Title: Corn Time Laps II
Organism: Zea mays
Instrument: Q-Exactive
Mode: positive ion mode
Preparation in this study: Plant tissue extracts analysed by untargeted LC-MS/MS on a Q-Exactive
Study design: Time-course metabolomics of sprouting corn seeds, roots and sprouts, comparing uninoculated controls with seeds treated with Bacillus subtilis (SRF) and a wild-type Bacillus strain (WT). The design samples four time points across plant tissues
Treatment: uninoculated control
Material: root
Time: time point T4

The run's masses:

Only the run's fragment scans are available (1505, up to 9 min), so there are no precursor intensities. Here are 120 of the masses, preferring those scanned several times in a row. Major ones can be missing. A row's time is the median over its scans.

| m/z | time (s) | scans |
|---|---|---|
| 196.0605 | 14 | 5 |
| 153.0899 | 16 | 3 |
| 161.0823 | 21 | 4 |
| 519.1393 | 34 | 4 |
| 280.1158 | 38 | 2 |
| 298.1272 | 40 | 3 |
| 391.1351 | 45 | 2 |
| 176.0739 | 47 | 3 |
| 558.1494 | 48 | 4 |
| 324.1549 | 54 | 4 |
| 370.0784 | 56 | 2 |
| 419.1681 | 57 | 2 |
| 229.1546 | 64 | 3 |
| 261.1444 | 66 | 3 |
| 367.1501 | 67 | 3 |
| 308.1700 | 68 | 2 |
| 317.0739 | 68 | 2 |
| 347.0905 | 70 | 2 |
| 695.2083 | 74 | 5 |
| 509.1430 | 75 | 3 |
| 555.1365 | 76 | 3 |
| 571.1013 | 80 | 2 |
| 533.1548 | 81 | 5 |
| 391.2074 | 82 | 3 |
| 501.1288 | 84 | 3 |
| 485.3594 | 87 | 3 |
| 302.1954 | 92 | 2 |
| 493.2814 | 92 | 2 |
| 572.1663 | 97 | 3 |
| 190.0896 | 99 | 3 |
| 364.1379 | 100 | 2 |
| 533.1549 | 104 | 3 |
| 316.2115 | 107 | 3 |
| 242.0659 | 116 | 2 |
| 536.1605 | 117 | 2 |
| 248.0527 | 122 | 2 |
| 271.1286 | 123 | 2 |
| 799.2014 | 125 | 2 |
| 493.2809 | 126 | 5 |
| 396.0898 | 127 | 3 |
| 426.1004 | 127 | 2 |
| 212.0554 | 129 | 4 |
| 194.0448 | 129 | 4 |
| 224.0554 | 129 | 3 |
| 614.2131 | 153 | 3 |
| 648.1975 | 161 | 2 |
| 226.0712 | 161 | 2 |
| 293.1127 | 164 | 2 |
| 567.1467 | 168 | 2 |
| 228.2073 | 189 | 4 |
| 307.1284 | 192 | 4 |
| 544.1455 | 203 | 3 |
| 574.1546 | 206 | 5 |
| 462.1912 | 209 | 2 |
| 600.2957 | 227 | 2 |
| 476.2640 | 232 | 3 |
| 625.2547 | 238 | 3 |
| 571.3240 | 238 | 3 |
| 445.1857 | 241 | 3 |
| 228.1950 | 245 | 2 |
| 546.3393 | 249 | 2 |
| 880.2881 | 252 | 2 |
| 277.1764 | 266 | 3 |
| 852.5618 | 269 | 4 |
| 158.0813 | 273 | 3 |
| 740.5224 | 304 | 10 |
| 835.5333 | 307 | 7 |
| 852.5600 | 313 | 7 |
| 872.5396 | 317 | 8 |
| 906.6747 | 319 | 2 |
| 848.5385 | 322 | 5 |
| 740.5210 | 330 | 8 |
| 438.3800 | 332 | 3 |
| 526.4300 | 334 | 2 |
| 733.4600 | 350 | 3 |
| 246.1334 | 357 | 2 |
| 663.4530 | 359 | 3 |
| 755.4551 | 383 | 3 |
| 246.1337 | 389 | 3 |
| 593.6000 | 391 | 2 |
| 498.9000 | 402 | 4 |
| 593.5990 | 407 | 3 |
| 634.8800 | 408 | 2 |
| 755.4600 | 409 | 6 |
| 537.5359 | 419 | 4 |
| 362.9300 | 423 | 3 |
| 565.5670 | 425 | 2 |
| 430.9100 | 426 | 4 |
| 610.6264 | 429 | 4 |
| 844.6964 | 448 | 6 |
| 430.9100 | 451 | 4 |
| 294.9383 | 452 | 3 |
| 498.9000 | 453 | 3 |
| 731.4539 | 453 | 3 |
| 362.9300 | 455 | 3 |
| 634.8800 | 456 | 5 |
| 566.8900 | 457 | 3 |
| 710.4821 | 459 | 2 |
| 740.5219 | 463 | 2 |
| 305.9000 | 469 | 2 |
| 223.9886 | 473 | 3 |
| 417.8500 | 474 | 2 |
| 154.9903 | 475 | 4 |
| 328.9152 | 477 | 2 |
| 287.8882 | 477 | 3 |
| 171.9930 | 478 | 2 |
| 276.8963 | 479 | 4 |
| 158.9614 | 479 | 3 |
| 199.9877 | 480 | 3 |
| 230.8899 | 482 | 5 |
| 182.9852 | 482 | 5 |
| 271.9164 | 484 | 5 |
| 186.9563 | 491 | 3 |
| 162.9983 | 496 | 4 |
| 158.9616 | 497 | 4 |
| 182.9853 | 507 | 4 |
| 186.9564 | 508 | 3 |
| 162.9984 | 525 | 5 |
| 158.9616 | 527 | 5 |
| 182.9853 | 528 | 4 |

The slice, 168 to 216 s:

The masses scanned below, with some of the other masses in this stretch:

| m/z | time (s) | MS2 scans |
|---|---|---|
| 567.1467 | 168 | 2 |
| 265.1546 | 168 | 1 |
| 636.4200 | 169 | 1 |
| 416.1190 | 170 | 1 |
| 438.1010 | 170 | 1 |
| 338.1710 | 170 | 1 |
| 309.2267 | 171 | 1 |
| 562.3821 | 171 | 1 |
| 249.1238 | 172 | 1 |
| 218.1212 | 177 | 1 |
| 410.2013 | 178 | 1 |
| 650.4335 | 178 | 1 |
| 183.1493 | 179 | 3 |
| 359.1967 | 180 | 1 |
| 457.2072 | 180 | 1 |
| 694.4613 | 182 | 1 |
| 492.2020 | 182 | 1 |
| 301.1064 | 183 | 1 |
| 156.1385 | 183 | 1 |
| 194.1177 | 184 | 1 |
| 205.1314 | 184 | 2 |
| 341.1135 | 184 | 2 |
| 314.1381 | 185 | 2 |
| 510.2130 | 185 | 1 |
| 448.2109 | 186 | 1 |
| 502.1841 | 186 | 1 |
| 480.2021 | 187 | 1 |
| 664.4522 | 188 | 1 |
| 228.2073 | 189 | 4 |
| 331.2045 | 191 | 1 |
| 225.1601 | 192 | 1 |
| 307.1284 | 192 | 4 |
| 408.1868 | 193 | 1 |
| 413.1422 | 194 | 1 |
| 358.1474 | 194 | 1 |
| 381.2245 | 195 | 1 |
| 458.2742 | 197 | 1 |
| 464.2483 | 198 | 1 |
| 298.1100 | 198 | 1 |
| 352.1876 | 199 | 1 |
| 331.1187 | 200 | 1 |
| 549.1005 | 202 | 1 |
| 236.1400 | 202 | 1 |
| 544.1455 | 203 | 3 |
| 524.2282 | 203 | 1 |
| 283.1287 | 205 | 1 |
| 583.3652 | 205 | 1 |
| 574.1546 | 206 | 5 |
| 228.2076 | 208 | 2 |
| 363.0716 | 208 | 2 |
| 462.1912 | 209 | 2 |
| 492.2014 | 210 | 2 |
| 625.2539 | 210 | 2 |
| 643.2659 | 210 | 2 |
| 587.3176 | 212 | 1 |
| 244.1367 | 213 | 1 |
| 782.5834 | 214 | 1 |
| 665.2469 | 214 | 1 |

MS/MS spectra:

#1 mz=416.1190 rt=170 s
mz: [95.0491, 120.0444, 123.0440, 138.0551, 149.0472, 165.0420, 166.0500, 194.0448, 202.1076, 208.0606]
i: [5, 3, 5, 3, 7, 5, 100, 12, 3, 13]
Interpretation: C17H22NO11+; most likely C17H21NO11 as [M+H]+. No structure assigned.
Assigned peaks:
- m/z 95.0491 C6H7O+
- m/z 123.0440 C7H7O2+
- m/z 166.0500 C8H8NO3+
- m/z 194.0448 C9H8NO4+
- m/z 208.0606 C10H10NO4+

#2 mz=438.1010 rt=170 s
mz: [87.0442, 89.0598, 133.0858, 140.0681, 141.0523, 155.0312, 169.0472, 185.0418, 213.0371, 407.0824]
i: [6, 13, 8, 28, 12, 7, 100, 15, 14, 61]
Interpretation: Comes out with scan 1, and the two masses fit one molecule, C17H21NO11, as [M+H]+ there and [M+Na]+ here. The ion is then C17H21NNaO11+.
Assigned peaks:
- m/z 87.0442 C4H7O2+
- m/z 89.0598 C4H9O2+
- m/z 133.0858 C6H13O3+
- m/z 140.0681 C5H11NNaO2+
- m/z 141.0523 C5H10NaO3+
- m/z 155.0312 C5H8NaO4+
- m/z 169.0472 C6H10NaO4+
- m/z 185.0418 C6H10NaO5+
- m/z 213.0371 C7H10NaO6+
- m/z 407.0824 C16H18NNaO10+•

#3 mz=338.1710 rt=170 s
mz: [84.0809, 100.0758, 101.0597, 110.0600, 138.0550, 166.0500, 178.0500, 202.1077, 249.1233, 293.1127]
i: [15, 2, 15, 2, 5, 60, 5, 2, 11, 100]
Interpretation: Composition C16H24N3O5+; not identified further.
Assigned peaks:
- m/z 84.0809 C5H10N+
- m/z 101.0597 C5H9O2+
- m/z 138.0550 C7H8NO2+
- m/z 166.0500 C8H8NO3+
- m/z 178.0500 C9H8NO3+
- m/z 249.1233 C13H17N2O3+ (C3H7NO2 lost)
- m/z 293.1127 C14H17N2O5+ (C2H7N lost)

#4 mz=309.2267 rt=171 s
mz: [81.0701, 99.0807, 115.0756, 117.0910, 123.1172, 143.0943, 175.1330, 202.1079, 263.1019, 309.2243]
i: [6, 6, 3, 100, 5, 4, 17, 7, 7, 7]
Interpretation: C15H33O6+; most likely C15H32O6 as [M+H]+. No structure assigned. Class: Organooxygen compounds.
Assigned peaks:
- m/z 81.0701 C6H9+
- m/z 99.0807 C6H11O+
- m/z 117.0910 C6H13O2+
- m/z 123.1172 C9H15+
- m/z 175.1330 C9H19O3+
- m/z 309.2243 C15H33O6+ precursor
Structure candidates for C15H32O6 [M+H]+, most likely first:
- PPG (5), CC(O)COC(C)COC(C)COC(C)COC(C)CO, p=0.20
- OCCCOCCCOCCCOCCCOCCCO, p=0.10
- CC(O)COCC(C)OC(C)COCC(C)OC(C)CO, p=0.08
- CC(O)COC(C)COCC(C)OCC(C)OCC(C)O, p=0.05
- CC(O)COCC(C)OCC(C)OCC(C)OCC(C)O (in silico), p=0.03
- not listed, p=0.54

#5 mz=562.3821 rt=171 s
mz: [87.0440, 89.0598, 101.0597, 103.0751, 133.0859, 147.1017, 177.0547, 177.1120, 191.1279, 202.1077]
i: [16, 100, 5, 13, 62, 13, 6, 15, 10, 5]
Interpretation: C25H56NO12+; most likely C25H52O12 as [M+NH4]+. No structure assigned. Class: Organooxygen compounds.
Assigned peaks:
- m/z 87.0440 C4H7O2+
- m/z 89.0598 C4H9O2+
- m/z 101.0597 C5H9O2+
- m/z 103.0751 C5H11O2+
- m/z 133.0859 C6H13O3+
- m/z 147.1017 C7H15O3+
- m/z 177.0547 C10H9O3+
- m/z 177.1120 C8H17O4+
- m/z 191.1279 C9H19O4+
- m/z 202.1077 C9H16NO4+
Structure candidates for C25H52O12 [M+NH4]+, most likely first:
- CC(C)OCCOCCOCCOCCOCCOCCOCCOCCOCCOCCOCCO, p=0.06
- CCOCCOCCOCCOCCOCCOCCOCCOCCOCCOCCOCCOC, p=0.05
- CC(COCCOCCOCCOCCOCCO)OCC(C)OCC(C)OCCOCCOCCO (in silico), p=0.04
- not listed, p=0.85

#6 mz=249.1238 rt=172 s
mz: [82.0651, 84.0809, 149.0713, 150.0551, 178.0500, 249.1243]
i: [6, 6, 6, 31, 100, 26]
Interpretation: C13H17N2O3+; most likely C13H16N2O3 as [M+H]+. No structure assigned.
Assigned peaks:
- m/z 82.0651 C5H8N+
- m/z 84.0809 C5H10N+
- m/z 149.0713 C8H9N2O+
- m/z 150.0551 C8H8NO2+ (C5H9NO lost)
- m/z 178.0500 C9H8NO3+ (C4H9N lost)
- m/z 249.1243 C13H17N2O3+ precursor

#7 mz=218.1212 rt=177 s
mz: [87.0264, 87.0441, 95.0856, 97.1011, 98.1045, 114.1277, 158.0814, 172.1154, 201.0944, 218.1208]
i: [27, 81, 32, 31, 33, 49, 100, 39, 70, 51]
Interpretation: Tentative composition C10H20NO2S+.
Assigned peaks:
- m/z 87.0264 C4H7S+
- m/z 87.0441 C4H7O2+
- m/z 95.0856 C7H11+
- m/z 97.1011 C7H13+
- m/z 114.1277 C7H16N+
- m/z 172.1154 C9H18NS+ (CH2O2 lost)
- m/z 201.0944 C10H17O2S+ (NH3 lost)
- m/z 218.1208 C10H20NO2S+ precursor

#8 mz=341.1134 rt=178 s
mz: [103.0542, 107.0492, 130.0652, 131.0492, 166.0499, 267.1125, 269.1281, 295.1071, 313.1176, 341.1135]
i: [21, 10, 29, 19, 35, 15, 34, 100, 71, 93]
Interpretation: Tentative composition C18H17N2O5+.
Assigned peaks:
- m/z 103.0542 C8H7+
- m/z 107.0492 C7H7O+
- m/z 130.0652 C9H8N+
- m/z 131.0492 C9H7O+
- m/z 166.0499 C8H8NO3+
- m/z 267.1125 C16H15N2O2+ (C2H2O3 lost)
- m/z 269.1281 C16H17N2O2+ (C2O3 lost)
- m/z 295.1071 C17H15N2O3+ (CH2O2 lost)
- m/z 313.1176 C17H17N2O4+ (CO lost)
- m/z 341.1135 C18H17N2O5+ precursor

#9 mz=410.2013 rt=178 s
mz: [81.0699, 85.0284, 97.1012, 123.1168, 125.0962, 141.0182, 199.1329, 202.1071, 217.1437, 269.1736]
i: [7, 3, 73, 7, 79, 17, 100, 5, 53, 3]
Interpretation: C17H32NO10+; most likely C17H28O10 as [M+NH4]+. No structure assigned.
Assigned peaks:
- m/z 81.0699 C6H9+
- m/z 97.1012 C7H13+
- m/z 123.1168 C9H15+
- m/z 125.0962 C8H13O+
- m/z 141.0182 C6H5O4+
- m/z 199.1329 C11H19O3+
- m/z 202.1071 C9H16NO4+
- m/z 217.1437 C11H21O4+

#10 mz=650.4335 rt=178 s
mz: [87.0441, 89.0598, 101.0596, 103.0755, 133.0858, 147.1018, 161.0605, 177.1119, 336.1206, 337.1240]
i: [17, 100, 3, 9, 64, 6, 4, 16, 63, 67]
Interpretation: C29H64NO14+; most likely C29H60O14 as [M+NH4]+. No structure assigned. Class: Organooxygen compounds. This scan alone may not settle the call.
Assigned peaks:
- m/z 87.0441 C4H7O2+
- m/z 89.0598 C4H9O2+
- m/z 103.0755 C5H11O2+
- m/z 133.0858 C6H13O3+
- m/z 147.1018 C7H15O3+
- m/z 177.1119 C8H17O4+

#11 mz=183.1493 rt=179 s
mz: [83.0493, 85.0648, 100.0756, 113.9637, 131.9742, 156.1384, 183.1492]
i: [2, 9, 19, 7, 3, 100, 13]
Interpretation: C10H19N2O+; most likely C10H18N2O as [M+H]+. No structure assigned.
Assigned peaks:
- m/z 85.0648 C5H9O+ (C5H10N2 lost)
- m/z 100.0756 C5H10NO+ (C5H9N lost)
- m/z 156.1384 C9H18NO+ (HCN lost)
- m/z 183.1492 C10H19N2O+ precursor

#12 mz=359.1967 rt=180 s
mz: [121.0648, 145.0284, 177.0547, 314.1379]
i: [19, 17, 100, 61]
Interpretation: Mass differences fit C2H7N to 314.1379. Tentative formulas, best first: C20H27N2O4+ 0.87. Top candidate: [M+H]+ of C20H26N2O4. Under C20H27N2O4+: peaks explained: 314.1379 C18H20NO4+, 177.0547 C10H9O3+, 145.0284 C9H5O2+, 121.0648 C8H9O+.

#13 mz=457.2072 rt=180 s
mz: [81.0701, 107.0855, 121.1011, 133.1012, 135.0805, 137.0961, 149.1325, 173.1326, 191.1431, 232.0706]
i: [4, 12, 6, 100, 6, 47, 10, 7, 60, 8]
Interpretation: Composition C22H33O10+; not identified further. Class: Fatty Acyls.
Assigned peaks:
- m/z 107.0855 C8H11+
- m/z 121.1011 C9H13+
- m/z 133.1012 C10H13+
- m/z 135.0805 C9H11O+
- m/z 137.0961 C9H13O+
- m/z 149.1325 C11H17+
- m/z 173.1326 C13H17+
- m/z 191.1431 C13H19O+

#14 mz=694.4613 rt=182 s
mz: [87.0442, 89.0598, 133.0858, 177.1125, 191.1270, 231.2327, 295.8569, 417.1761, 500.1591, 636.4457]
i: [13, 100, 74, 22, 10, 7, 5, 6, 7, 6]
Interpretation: C31H68NO15+; most likely C31H64O15 as [M+NH4]+. No structure assigned. Class: Organooxygen compounds.
Assigned peaks:
- m/z 87.0442 C4H7O2+
- m/z 89.0598 C4H9O2+
- m/z 133.0858 C6H13O3+
- m/z 177.1125 C8H17O4+
- m/z 191.1270 C9H19O4+
- m/z 231.2327 C14H31O2+

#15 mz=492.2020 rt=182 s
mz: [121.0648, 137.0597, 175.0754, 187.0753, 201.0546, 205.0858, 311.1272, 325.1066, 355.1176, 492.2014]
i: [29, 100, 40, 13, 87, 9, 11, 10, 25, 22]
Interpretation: Tentative composition C28H30NO7+.
Assigned peaks:
- m/z 121.0648 C8H9O+
- m/z 137.0597 C8H9O2+
- m/z 175.0754 C11H11O2+
- m/z 187.0753 C12H11O2+
- m/z 201.0546 C12H9O3+
- m/z 205.0858 C12H13O3+
- m/z 311.1272 C19H19O4+
- m/z 325.1066 C19H17O5+
- m/z 355.1176 C20H19O6+
- m/z 492.2014 C28H30NO7+ precursor

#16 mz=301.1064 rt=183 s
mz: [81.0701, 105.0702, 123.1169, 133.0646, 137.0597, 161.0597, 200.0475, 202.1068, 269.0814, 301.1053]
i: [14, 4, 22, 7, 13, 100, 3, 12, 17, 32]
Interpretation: Mass differences fit CH4O to 269.0814. Small ions: 123.1169 C9H15+, 81.0701 C6H9+.

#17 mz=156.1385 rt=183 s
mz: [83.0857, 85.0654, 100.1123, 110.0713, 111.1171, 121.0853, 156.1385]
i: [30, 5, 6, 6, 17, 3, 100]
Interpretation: C9H18NO+; most likely C9H17NO as [M+H]+. No structure assigned.
Assigned peaks:
- m/z 83.0857 C6H11+ (C3H7NO lost)
- m/z 85.0654 C5H9O+ (C4H9N lost)
- m/z 100.1123 C6H14N+ (C3H4O lost)
- m/z 111.1171 C8H15+ (CH3NO lost)
- m/z 156.1385 C9H18NO+ precursor

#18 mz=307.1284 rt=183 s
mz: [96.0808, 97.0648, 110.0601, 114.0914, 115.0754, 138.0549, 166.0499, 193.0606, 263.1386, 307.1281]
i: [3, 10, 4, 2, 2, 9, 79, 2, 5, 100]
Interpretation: Tentative formulas, best first: C15H19N2O5+ 0.82. Top candidate: [M+H]+ of C15H18N2O5. Under C15H19N2O5+: fragments: 263.1386 C14H19N2O3+, 166.0499 C8H8NO3+, 138.0549 C7H8NO2+, 110.0601 C6H8NO+, 97.0648 C6H9O+.

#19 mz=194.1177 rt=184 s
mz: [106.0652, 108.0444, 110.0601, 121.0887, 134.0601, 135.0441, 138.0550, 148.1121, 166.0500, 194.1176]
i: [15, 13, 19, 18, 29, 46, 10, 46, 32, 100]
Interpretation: C11H16NO2+; most likely C11H15NO2 as [M+H]+. No structure assigned.
Assigned peaks:
- m/z 106.0652 C7H8N+ (C4H8O2 lost)
- m/z 108.0444 C6H6NO+ (C5H10O lost)
- m/z 110.0601 C6H8NO+ (C5H8O lost)
- m/z 121.0887 C8H11N+•
- m/z 134.0601 C8H8NO+ (C3H8O lost)
- m/z 135.0441 C8H7O2+ (C3H9N lost)
- m/z 138.0550 C7H8NO2+ (C4H8 lost)
- m/z 148.1121 C10H14N+ (CH2O2 lost)
- m/z 194.1176 C11H16NO2+ precursor

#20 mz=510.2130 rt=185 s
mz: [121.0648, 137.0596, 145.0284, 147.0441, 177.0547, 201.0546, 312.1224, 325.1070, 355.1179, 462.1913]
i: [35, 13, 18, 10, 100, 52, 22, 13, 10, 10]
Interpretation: [M+H]+ of C28H31NO8, probably Erythro-canabisine H, COc1cc(C(O)C(CO)Oc2ccc(C=CC(=O)NCCc3ccc(O)cc3)cc2OC)ccc1O. Class: Lignan glycosides.
Assigned peaks:
- m/z 121.0648 C8H9O+
- m/z 137.0596 C8H9O2+
- m/z 145.0284 C9H5O2+
- m/z 147.0441 C9H7O2+ coumaroyl acylium
- m/z 177.0547 C10H9O3+ feruloyl acylium
- m/z 201.0546 C12H9O3+
- m/z 312.1224 C18H18NO4+
- m/z 325.1070 C19H17O5+
- m/z 355.1179 C20H19O6+
- m/z 462.1913 C27H28NO6+ (CH4O2 lost)
Structure candidates for C28H31NO8 [M+H]+, most likely first:
- Erythro-canabisine H, COc1cc(C(O)C(CO)Oc2ccc(C=CC(=O)NCCc3ccc(O)cc3)cc2OC)ccc1O, p=0.74
- not listed, p=0.26

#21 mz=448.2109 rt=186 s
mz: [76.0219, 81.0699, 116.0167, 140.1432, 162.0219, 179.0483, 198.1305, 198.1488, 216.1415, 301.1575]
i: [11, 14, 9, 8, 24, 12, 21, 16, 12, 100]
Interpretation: C19H34N3O7S+; most likely C19H33N3O7S as [M+H]+. No structure assigned. Class: Carboxylic acids and derivatives.
Assigned peaks:
- m/z 76.0219 C2H6NS+
- m/z 81.0699 C6H9+
- m/z 116.0167 C4H6NOS+
- m/z 140.1432 C9H18N+
- m/z 162.0219 C5H8NO3S+
- m/z 198.1305 C11H20NS+
- m/z 198.1488 C11H20NO2+
- m/z 216.1415 C11H22NOS+
- m/z 301.1575 C14H25N2O3S+
Structure candidates for C19H33N3O7S [M+H]+, most likely first:
- CCCCCCC(CC=O)SCC(NC(=O)CCC(N)C(=O)O)C(=O)NCC(=O)O, p=0.42
- CCCCCCCC(C=O)SCC(NC(=O)CCC(N)C(=O)O)C(=O)NCC(=O)O (in silico), p=0.04
- not listed, p=0.54

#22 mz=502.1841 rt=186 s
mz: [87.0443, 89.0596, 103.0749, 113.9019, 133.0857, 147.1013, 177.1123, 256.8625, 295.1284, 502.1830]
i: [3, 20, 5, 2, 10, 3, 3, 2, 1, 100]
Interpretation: C27H29NNaO7+; most likely C27H29NO7 as [M+Na]+. No structure assigned. This ion alone may not settle the call.
Assigned peaks:
- m/z 87.0443 C4H7O2+
- m/z 103.0749 C5H11O2+
- m/z 147.1013 C7H15O3+
- m/z 502.1830 C27H29NNaO7+ precursor

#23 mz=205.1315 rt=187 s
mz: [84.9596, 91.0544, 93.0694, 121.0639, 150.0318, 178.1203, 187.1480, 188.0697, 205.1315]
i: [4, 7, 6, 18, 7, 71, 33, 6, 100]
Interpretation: Tentative composition C10H18N2NaO+.
Assigned peaks:
- m/z 91.0544 C7H7+
- m/z 93.0694 C7H9+
- m/z 121.0639 C8H9O+
- m/z 178.1203 C9H17NNaO+ (HCN lost)
- m/z 205.1315 C10H18N2NaO+ precursor

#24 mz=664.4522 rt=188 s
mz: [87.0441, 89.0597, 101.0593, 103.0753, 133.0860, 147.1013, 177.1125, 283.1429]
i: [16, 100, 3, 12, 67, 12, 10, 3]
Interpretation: C30H66NO14+; most likely C30H62O14 as [M+NH4]+. No structure assigned. Class: Organooxygen compounds.
Assigned peaks:
- m/z 87.0441 C4H7O2+
- m/z 89.0597 C4H9O2+
- m/z 103.0753 C5H11O2+
- m/z 133.0860 C6H13O3+
- m/z 147.1013 C7H15O3+
- m/z 177.1125 C8H17O4+

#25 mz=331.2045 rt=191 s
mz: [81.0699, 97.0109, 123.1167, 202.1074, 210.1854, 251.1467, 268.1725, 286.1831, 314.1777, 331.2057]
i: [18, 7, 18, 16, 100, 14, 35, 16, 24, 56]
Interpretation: Composition C16H31N2O3S+; not identified further. Class: Carboxylic acids and derivatives.
Assigned peaks:
- m/z 81.0699 C6H9+
- m/z 97.0109 C5H5S+
- m/z 123.1167 C9H15+
- m/z 210.1854 C13H24NO+
- m/z 251.1467 C15H23OS+
- m/z 268.1725 C15H26NOS+ (CH5NO2 lost)
- m/z 286.1831 C15H28NO2S+ (CH3NO lost)
- m/z 314.1777 C16H28NO3S+ (NH3 lost)
- m/z 331.2057 C16H31N2O3S+ precursor

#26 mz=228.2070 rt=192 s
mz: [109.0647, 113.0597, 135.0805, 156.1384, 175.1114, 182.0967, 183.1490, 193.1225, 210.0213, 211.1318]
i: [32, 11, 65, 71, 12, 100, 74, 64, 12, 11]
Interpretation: Tentative composition C12H26N3O+. This scan alone may not settle the call.

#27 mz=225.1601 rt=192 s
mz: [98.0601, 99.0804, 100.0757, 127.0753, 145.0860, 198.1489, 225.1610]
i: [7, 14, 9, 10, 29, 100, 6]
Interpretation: Tentative composition C15H22Na+. This ion alone may not settle the call. Much of the strong signal is not assigned to this ion.

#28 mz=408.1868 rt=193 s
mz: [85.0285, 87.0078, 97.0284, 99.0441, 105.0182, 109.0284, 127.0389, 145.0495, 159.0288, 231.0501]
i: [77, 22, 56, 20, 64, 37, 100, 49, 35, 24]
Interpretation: Composition C17H30NO10+; not identified further.
Assigned peaks:
- m/z 85.0285 C4H5O2+
- m/z 87.0078 C3H3O3+
- m/z 97.0284 C5H5O2+
- m/z 99.0441 C5H7O2+
- m/z 105.0182 C3H5O4+
- m/z 109.0284 C6H5O2+
- m/z 127.0389 C6H7O3+
- m/z 145.0495 C6H9O4+
- m/z 159.0288 C6H7O5+
- m/z 231.0501 C9H11O7+

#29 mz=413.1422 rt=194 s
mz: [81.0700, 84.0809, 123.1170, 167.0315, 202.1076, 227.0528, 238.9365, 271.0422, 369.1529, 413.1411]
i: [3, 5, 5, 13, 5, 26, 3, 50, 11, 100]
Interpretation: C17H26NaO10+; most likely C17H26O10 as [M+Na]+. No structure assigned.
Assigned peaks:
- m/z 81.0700 C6H9+
- m/z 123.1170 C9H15+
- m/z 167.0315 C6H8NaO4+
- m/z 227.0528 C8H12NaO6+
- m/z 271.0422 C9H12NaO8+
- m/z 369.1529 C16H26NaO8+ (CO2 lost)
- m/z 413.1411 C17H26NaO10+ precursor

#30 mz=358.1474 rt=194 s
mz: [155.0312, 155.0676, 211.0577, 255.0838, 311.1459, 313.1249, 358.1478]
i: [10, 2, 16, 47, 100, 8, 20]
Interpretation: Tentative formulas, best first: C14H25NNaO8+ 0.55. Top candidate: [M+Na]+ of C14H25NO8. Under C14H25NNaO8+: fragments: 313.1249 C13H22NaO7+, 255.0838 C10H16NaO6+, 211.0577 C8H12NaO5+, 155.0312 C5H8NaO4+.

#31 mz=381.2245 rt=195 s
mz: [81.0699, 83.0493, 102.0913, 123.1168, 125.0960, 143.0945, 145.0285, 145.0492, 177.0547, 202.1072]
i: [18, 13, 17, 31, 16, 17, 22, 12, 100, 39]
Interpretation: Small ions: 123.1168 C9H15+, 83.0493 C5H7O+, 81.0699 C6H9+.

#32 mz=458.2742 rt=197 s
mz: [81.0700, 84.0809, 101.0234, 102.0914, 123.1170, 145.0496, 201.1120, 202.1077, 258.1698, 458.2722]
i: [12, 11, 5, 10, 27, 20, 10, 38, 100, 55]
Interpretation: Tentative formulas, best first: C23H40NO8+ 0.73. Under C23H40NO8+: assigned product ions: 258.1698 C13H24NO4+, 202.1077 C9H16NO4+, 201.1120 C10H17O4+, 145.0496 C6H9O4+, 123.1170 C9H15+, 101.0234 C4H5O3+, 81.0700 C6H9+.

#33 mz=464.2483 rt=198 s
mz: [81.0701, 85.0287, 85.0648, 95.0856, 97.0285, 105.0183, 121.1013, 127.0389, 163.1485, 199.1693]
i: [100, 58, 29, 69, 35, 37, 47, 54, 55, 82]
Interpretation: Tentative composition C21H38NO10+.
Assigned peaks:
- m/z 81.0701 C6H9+
- m/z 85.0287 C4H5O2+
- m/z 85.0648 C5H9O+
- m/z 95.0856 C7H11+
- m/z 97.0285 C5H5O2+
- m/z 105.0183 C3H5O4+
- m/z 121.1013 C9H13+
- m/z 127.0389 C6H7O3+
- m/z 163.1485 C12H19+
- m/z 199.1693 C12H23O2+

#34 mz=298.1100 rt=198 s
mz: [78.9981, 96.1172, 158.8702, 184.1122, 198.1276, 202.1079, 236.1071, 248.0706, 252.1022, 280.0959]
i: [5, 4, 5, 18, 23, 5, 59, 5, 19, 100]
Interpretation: Tentative composition C14H20NO4S+. This scan alone may not settle the call.

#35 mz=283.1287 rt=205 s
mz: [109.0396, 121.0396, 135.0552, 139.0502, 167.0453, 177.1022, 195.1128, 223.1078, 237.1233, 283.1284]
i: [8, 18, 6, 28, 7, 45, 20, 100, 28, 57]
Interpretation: C13H19N2O5+; most likely C13H18N2O5 as [M+H]+. No structure assigned. Class: Carboxylic acids and derivatives.
Assigned peaks:
- m/z 109.0396 C5H5N2O+
- m/z 121.0396 C6H5N2O+
- m/z 135.0552 C7H7N2O+
- m/z 139.0502 C6H7N2O2+
- m/z 167.0453 C7H7N2O3+
- m/z 177.1022 C10H13N2O+
- m/z 195.1128 C10H15N2O2+ (C3H4O3 lost)
- m/z 223.1078 C11H15N2O3+ (C2H4O2 lost)
- m/z 237.1233 C12H17N2O3+ (CH2O2 lost)
- m/z 283.1284 C13H19N2O5+ precursor

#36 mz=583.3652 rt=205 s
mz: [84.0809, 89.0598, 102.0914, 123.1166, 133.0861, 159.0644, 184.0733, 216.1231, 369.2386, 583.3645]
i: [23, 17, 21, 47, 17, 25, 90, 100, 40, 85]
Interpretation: Small ions: 133.0861 C6H13O3+, 123.1166 C9H15+, 89.0598 C4H9O2+, 84.0809 C5H10N+.

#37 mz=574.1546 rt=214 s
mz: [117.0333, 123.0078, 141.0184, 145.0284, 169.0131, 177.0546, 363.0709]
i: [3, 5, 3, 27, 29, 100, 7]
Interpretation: Tentative formulas, best first: C27H28NO13+ 0.70. Under C27H28NO13+: fragments: 363.0709 C17H15O9+, 177.0546 C10H9O3+, 169.0131 C7H5O5+, 145.0284 C9H5O2+.

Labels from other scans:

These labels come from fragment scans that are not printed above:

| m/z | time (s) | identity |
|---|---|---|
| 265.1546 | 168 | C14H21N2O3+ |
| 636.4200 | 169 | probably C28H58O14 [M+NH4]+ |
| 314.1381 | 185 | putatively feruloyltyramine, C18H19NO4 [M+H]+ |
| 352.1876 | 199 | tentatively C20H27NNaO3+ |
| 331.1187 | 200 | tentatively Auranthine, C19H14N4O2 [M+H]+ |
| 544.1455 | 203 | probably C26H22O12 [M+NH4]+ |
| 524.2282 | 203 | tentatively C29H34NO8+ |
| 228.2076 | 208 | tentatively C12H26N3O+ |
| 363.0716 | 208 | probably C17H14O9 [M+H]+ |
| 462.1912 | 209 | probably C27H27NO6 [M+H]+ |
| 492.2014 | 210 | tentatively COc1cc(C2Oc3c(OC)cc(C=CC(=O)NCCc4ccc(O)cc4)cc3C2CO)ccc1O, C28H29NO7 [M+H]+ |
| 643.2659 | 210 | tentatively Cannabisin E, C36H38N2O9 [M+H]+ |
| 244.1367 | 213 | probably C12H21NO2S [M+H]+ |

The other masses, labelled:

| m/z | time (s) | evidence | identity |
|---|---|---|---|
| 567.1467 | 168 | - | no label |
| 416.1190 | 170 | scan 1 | probably C17H21NO11 [M+H]+ |
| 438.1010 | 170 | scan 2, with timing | probably [M+Na]+ of the molecule that gives 416.1190 (C17H21NO11) |
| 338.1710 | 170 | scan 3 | C16H24N3O5+ |
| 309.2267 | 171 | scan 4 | probably C15H32O6 [M+H]+ |
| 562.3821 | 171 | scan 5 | probably C25H52O12 [M+NH4]+ |
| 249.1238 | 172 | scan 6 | probably C13H16N2O3 [M+H]+ |
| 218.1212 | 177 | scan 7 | tentatively C10H20NO2S+ |
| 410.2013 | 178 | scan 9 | probably C17H28O10 [M+NH4]+ |
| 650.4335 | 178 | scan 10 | probably C29H60O14 [M+NH4]+ |
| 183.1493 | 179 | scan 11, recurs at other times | probably C10H18N2O [M+H]+ (perhaps background, or a peak's tail) |
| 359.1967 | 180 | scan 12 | no label |
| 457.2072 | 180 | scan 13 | C22H33O10+ |
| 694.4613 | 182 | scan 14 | probably C31H64O15 [M+NH4]+ |
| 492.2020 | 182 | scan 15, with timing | probably [M+H-H2O]+ of the molecule that gives 510.2130 (likely Erythro-canabisine H) |
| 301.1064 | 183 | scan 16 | no label |
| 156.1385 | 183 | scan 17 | probably C9H17NO [M+H]+ |
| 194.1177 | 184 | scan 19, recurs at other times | probably C11H15NO2 [M+H]+ (perhaps background, or a peak's tail) |
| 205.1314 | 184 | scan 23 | tentatively C10H18N2NaO+ |
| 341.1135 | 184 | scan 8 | tentatively C18H17N2O5+ |
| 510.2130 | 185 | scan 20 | likely Erythro-canabisine H, C28H31NO8 [M+H]+ |
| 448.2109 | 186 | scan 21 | probably C19H33N3O7S [M+H]+ |
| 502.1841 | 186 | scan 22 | probably C27H29NO7 [M+Na]+ |
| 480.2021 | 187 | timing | probably [M+H]+ of the molecule that gives 502.1841 (C27H29NO7) |
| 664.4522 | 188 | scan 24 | probably C30H62O14 [M+NH4]+ |
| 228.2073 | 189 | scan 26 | tentatively C12H26N3O+ |
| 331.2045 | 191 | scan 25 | C16H31N2O3S+ |
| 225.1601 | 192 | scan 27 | tentatively C15H22Na+ (the spectrum may be mixed) |
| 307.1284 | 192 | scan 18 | no label |
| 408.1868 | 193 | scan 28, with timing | probably [M+NH4]+ of the molecule that gives 413.1422 (C17H26O10) |
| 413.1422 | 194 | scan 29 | probably C17H26O10 [M+Na]+ |
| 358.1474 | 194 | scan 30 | no label |
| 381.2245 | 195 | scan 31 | no label |
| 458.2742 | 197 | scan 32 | no label |
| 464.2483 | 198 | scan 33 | tentatively C21H38NO10+ |
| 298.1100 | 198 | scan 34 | tentatively C14H20NO4S+ |
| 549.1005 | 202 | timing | probably [M+Na]+ of the molecule that gives 544.1455 (C26H22O12) |
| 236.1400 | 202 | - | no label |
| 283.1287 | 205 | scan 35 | probably C13H18N2O5 [M+H]+ |
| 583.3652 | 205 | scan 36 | no label |
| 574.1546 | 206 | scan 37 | no label |
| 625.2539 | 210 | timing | probably [M+H-H2O]+ of the molecule that gives 643.2659 (tentatively Cannabisin E) |
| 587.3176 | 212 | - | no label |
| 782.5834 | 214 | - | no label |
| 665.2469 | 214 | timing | probably [M+Na]+ of the molecule that gives 643.2659 (tentatively Cannabisin E) |

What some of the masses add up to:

- At 170 s, 2 masses probably come from one molecule, C17H21NO11: 416.1190 [M+H]+ and 438.1010 [M+Na]+.
- At 185 s, 2 masses probably come from one molecule, likely Erythro-canabisine H (C28H31NO8): 510.2130 [M+H]+ and 492.2020 [M+H-H2O]+.
- At 186 s, 2 masses probably come from one molecule, C27H29NO7: 502.1841 [M+Na]+ and 480.2021 [M+H]+.
- At 194 s, 2 masses probably come from one molecule, C17H26O10: 413.1422 [M+Na]+ and 408.1868 [M+NH4]+.
- At 203 s, 2 masses probably come from one molecule, C26H22O12: 544.1455 [M+NH4]+ and 549.1005 [M+Na]+.
- At 210 s, 3 masses probably come from one molecule, tentatively Cannabisin E (C36H38N2O9): 643.2659 [M+H]+, 665.2469 [M+Na]+ and 625.2539 [M+H-H2O]+.